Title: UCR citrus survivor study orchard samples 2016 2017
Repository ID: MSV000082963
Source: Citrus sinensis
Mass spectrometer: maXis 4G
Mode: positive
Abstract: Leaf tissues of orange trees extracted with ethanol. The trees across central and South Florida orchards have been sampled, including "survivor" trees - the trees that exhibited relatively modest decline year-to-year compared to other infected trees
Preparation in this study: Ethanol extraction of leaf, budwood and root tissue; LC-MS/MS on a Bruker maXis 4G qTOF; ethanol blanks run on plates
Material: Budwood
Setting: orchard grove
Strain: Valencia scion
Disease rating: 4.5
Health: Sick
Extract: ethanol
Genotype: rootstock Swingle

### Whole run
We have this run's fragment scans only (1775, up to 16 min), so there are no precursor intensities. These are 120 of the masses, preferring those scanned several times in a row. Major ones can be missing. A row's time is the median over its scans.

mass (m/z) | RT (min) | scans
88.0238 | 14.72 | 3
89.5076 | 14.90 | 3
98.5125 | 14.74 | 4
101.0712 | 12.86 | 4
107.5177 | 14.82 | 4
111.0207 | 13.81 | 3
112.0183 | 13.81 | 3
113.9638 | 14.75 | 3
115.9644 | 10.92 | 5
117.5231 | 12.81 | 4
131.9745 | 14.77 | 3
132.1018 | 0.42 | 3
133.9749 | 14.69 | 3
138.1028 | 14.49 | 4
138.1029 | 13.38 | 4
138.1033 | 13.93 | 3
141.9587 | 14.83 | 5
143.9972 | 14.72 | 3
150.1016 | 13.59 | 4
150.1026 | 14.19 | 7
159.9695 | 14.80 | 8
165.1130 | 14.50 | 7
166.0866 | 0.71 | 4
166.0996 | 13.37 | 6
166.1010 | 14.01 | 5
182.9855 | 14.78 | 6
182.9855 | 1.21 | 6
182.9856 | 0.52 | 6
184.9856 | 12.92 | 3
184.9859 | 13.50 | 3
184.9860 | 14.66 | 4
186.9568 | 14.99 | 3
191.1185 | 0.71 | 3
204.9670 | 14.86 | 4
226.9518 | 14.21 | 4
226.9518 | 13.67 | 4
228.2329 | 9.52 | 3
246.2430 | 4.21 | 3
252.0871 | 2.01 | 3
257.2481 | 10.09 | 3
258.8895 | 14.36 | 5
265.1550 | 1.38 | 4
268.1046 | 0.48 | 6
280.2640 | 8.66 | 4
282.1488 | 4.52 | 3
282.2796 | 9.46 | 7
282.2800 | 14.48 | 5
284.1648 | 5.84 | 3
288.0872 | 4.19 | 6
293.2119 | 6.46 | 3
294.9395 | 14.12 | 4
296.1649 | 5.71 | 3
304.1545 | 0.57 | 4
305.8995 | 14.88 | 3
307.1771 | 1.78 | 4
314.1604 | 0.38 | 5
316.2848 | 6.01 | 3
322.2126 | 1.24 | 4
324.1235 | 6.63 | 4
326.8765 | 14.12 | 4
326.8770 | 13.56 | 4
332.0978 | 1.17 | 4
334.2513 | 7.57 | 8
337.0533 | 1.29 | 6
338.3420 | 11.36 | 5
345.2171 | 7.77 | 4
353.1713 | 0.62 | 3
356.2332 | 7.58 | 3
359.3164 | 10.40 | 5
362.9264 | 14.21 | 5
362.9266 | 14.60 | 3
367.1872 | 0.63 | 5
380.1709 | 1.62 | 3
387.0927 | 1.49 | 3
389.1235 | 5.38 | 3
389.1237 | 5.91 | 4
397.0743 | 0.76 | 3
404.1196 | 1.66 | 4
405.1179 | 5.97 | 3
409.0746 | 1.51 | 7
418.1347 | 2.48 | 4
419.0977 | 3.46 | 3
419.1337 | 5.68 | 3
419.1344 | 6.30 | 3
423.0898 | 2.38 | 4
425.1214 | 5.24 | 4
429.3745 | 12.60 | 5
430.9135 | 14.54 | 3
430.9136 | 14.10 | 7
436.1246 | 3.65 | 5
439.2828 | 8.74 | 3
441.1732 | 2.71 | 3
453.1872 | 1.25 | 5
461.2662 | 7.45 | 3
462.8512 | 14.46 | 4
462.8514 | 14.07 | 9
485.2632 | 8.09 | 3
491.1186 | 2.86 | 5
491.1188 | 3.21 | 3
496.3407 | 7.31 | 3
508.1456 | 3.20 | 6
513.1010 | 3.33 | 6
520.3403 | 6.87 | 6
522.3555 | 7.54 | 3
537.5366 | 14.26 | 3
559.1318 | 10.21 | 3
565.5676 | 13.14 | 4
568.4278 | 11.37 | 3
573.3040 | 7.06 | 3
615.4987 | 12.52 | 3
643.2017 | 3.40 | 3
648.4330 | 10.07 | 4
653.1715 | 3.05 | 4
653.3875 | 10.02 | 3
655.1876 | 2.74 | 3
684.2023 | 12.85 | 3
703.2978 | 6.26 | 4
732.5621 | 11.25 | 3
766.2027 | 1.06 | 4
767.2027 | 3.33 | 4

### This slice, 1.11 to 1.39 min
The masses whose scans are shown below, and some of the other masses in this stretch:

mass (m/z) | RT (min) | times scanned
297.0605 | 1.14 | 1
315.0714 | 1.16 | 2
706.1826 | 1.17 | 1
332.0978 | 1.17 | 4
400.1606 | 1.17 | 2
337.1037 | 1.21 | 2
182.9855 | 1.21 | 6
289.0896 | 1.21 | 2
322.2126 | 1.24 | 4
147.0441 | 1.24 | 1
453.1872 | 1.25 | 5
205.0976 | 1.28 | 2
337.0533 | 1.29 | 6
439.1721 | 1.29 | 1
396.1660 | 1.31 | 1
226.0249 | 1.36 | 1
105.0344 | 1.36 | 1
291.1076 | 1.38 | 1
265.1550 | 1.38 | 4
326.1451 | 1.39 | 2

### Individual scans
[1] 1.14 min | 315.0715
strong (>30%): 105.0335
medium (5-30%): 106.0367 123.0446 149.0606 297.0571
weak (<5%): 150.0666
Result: Tentatively 2-benzoyloxy-3,4,5-trihydroxyhexanedioic acid, O=C(OC(C(=O)O)C(O)C(O)C(O)C(=O)O)c1ccccc1 (C13H14O9, [M+H]+). Estimated probability 0.65.
Ranked candidates for C13H14O9 [M+H]+:
- 2-benzoyloxy-3,4,5-trihydroxyhexanedioic acid, O=C(OC(C(=O)O)C(O)C(O)C(O)C(=O)O)c1ccccc1: 65%
- none of these: 35%

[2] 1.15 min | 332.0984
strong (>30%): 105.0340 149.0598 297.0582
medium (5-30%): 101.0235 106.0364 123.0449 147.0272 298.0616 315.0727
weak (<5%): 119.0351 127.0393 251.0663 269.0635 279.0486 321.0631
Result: Appears at about the same time as scan 1, and together they fit one molecule, C13H14O9, as [M+H]+ there and [M+NH4]+ here. So this ion is probably C13H18NO9+.
Ranked candidates for C13H14O9 [M+NH4]+:
- 2-benzoyloxy-3,4,5-trihydroxyhexanedioic acid, O=C(OC(C(=O)O)C(O)C(O)C(O)C(=O)O)c1ccccc1: 50%
- O=C(OC(C(O)C(=O)O)C(O)C(O)C(=O)O)c1ccccc1 (in silico): 4%
- none of these: 46%

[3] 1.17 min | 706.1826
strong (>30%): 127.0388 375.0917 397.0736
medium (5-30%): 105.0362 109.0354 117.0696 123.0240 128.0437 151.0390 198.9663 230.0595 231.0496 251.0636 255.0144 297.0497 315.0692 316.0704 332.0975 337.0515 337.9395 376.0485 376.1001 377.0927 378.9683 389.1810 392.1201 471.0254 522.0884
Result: Best ion formula, uncertain: C28H36NO20+. Another ion of the same compound would help confirm this. Estimated probability 0.52.

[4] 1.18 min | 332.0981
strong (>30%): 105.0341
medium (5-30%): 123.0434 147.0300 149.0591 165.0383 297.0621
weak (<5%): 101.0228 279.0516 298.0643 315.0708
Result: Comes out with scan 1, and the two masses fit one molecule, C13H14O9, as [M+H]+ there and [M+NH4]+ here. So this ion is probably C13H18NO9+.
Ranked candidates for C13H14O9 [M+NH4]+:
- 2-benzoyloxy-3,4,5-trihydroxyhexanedioic acid, O=C(OC(C(=O)O)C(O)C(O)C(O)C(=O)O)c1ccccc1: 50%
- O=C(OC(C(O)C(=O)O)C(O)C(O)C(=O)O)c1ccccc1 (in silico): 4%
- none of these: 46%

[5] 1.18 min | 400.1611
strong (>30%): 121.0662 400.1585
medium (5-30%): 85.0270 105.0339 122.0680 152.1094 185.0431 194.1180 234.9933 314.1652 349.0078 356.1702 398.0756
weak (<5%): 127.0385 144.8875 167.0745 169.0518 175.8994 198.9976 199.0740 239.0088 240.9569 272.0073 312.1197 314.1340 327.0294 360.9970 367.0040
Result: The ion is C18H26NO9+. A better scan would help confirm this.

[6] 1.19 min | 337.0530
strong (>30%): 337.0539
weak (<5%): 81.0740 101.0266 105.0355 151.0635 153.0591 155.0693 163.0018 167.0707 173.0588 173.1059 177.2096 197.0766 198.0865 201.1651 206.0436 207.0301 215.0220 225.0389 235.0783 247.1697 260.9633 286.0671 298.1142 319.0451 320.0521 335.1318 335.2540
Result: Best ion formula, uncertain: C13H14NaO9+.

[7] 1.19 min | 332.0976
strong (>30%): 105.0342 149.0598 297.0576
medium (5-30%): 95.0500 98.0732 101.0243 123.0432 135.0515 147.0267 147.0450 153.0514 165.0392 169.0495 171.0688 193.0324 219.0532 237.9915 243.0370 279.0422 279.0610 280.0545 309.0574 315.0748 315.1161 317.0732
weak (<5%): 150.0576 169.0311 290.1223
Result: Elutes with scan 1, and the two masses fit one molecule, C13H14O9, as [M+H]+ there and [M+NH4]+ here. That would make the ion C13H18NO9+.
Ranked candidates for C13H14O9 [M+NH4]+:
- 2-benzoyloxy-3,4,5-trihydroxyhexanedioic acid, O=C(OC(C(=O)O)C(O)C(O)C(O)C(=O)O)c1ccccc1: 50%
- O=C(OC(C(O)C(=O)O)C(O)C(O)C(=O)O)c1ccccc1 (in silico): 4%
- none of these: 46%

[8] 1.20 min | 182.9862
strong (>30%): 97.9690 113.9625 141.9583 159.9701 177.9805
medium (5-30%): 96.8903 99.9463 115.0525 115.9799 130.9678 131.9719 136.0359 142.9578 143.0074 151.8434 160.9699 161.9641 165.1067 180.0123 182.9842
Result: Likely inorganic or metal-containing ion. Estimated probability 0.80.

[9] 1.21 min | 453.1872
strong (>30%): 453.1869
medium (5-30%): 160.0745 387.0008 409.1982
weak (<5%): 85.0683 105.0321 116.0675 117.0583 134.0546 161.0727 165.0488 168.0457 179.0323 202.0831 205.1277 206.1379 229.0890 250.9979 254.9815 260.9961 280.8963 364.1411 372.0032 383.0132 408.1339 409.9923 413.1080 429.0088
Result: Best ion formula, uncertain: C21H29N2O9+. A better scan would help confirm this.

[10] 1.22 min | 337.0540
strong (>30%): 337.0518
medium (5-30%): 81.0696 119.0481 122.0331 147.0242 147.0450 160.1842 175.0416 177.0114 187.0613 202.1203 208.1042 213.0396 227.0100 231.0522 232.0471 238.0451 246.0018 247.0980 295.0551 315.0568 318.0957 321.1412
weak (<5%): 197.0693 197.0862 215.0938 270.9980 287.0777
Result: The ion is C13H14NaO9+. Another ion of the same compound would help confirm this.

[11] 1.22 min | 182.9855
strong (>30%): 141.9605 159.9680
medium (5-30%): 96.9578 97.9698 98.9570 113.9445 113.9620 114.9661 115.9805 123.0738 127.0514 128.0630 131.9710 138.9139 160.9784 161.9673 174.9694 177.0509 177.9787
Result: Likely inorganic or metal-containing ion. Estimated probability 0.80.

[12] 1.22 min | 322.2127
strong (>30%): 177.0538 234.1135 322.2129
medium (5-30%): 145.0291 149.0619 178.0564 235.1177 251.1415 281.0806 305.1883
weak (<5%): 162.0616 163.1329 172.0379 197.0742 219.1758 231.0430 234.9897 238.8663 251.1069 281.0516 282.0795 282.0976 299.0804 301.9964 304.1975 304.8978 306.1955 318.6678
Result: Ion C17H28N3O3+, likely [M+H]+ of C17H27N3O3; structure open. Estimated probability 0.94. Likely class: Phenols.
Ranked candidates for C17H27N3O3 [M+H]+:
- COc1cc(C=CC(=O)NCCCNCCCCN)ccc1O (in silico): 18%
- COc1cc(C=CC(=O)NCCCCNCCCN)ccc1O: 15%
- none of these: 67%

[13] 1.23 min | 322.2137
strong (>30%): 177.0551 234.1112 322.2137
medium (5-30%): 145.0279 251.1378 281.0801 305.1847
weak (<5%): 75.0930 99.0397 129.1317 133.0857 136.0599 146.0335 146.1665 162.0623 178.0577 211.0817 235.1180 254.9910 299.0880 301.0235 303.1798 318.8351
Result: Fragments: 234.1112 C13H16NO3+, 177.0551 C10H9O3+. Ion C17H28N3O3+, likely [M+H]+ of C17H27N3O3; structure open. Estimated probability 0.95. Likely class: Phenols.
Ranked candidates for C17H27N3O3 [M+H]+:
- COc1cc(C=CC(=O)NCCCNCCCCN)ccc1O (in silico): 18%
- COc1cc(C=CC(=O)NCCCCNCCCN)ccc1O: 15%
- none of these: 67%

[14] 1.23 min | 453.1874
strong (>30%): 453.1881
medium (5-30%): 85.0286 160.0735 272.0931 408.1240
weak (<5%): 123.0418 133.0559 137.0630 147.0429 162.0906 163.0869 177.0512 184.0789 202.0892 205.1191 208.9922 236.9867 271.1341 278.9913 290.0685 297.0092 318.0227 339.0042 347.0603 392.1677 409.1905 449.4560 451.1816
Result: Ion C21H29N2O9+, likely [M+H]+ of C21H28N2O9; structure open. A better scan would help confirm this. Estimated probability 0.88.

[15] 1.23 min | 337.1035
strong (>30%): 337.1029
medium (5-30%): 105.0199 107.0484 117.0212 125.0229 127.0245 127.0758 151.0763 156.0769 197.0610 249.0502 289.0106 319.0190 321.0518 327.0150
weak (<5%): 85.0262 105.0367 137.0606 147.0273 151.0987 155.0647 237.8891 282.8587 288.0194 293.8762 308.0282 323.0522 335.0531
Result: Best ion formula, uncertain: C18H18NaO5+. Another ion of the same compound would help confirm this.

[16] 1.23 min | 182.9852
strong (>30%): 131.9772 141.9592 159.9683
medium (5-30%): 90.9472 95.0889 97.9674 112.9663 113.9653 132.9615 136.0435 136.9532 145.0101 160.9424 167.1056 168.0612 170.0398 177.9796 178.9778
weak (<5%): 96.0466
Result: Likely inorganic or metal-containing ion. Estimated probability 0.80.

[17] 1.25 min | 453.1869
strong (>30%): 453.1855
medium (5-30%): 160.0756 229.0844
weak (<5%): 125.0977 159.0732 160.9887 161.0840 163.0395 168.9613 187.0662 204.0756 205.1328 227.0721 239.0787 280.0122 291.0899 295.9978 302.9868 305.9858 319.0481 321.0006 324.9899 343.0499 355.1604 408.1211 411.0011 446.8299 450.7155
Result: The ion is C21H29N2O9+. A better scan would help confirm this.

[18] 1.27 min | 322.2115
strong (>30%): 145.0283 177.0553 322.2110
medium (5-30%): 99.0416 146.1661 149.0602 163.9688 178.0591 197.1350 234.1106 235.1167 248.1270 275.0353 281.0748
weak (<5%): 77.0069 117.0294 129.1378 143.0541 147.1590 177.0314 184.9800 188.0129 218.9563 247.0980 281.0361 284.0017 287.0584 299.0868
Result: Ion C17H28N3O3+, likely [M+H]+ of C17H27N3O3; structure open. Estimated probability 0.94.

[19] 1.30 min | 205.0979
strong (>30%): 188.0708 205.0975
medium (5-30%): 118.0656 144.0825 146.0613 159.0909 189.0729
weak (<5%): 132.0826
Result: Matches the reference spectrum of Tryptophan. Formula C11H12N2O2, ion [M+H]+, structure NC(Cc1c[nH]c2ccccc12)C(=O)O. Alternative with the same formula: O=C(O)CNCc1c[nH]c2ccccc12. Belongs to Organoheterocyclic compounds > Indoles and derivatives.

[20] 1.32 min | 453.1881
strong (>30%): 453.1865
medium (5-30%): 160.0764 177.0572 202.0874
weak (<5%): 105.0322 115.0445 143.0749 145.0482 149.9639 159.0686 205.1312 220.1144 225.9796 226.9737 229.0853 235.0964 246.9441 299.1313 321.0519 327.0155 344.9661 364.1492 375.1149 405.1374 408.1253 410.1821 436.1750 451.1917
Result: Ion C21H29N2O9+, likely [M+H]+ of C21H28N2O9; structure open. A better scan would help confirm this. Estimated probability 0.89.
Ranked candidates for C21H28N2O9 [M+H]+:
- CN(C)CCc1c[nH]c2ccc(OC3OC(COC(=O)CC(=O)O)C(O)C(O)C3O)cc12 (in silico): 10%
- CN(C)CCc1c[nH]c2cccc(OC3OC(COC(=O)CC(=O)O)C(O)C(O)C3O)c12 (in silico): 5%
- none of these: 85%

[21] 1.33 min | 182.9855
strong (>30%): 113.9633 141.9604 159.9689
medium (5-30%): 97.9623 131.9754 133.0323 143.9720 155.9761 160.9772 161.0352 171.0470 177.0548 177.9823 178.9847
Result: Likely inorganic or metal-containing ion. Estimated probability 0.80.

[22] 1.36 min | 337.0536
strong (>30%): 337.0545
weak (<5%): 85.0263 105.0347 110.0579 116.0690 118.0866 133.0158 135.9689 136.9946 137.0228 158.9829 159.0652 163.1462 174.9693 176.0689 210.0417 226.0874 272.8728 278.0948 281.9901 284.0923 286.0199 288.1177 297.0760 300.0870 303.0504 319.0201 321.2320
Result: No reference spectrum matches. No confident formula. By mass alone: 118.0866 C5H12NO2+, 116.0690 C5H10NO2+.

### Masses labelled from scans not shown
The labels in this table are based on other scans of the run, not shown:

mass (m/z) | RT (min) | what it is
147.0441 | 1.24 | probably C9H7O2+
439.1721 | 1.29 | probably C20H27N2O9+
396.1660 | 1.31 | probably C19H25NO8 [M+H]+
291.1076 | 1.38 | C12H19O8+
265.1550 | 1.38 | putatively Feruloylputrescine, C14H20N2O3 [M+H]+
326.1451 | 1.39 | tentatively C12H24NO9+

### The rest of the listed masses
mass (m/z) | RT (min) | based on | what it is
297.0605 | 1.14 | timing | probably [M+H-H2O]+ of the molecule that gives 315.0714 (C13H14O9)
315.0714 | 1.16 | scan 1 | tentatively 2-benzoyloxy-3,4,5-trihydroxyhexanedioic acid, C13H14O9 [M+H]+
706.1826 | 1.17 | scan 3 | tentatively C28H36NO20+
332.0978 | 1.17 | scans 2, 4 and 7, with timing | probably [M+NH4]+ of the molecule that gives 315.0714 (C13H14O9)
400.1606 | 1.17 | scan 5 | probably C18H26NO9+
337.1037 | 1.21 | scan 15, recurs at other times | tentatively C18H18NaO5+ (perhaps background, or a peak's tail)
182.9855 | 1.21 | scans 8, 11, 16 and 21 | probably an inorganic or metal-containing ion
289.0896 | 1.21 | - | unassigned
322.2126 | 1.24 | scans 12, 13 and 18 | probably C17H27N3O3 [M+H]+
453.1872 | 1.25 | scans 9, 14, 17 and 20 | probably C21H28N2O9 [M+H]+
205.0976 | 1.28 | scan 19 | putatively Tryptophan or an isomer, C11H12N2O2 [M+H]+
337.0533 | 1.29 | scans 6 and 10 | tentatively C13H14NaO9+
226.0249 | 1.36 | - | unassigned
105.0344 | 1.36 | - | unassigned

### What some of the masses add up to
- At 1.16 min, 3 masses probably come from one molecule, tentatively 2-benzoyloxy-3,4,5-trihydroxyhexanedioic acid (C13H14O9): 315.0714 [M+H]+, 332.0978 [M+NH4]+ and 297.0605 [M+H-H2O]+.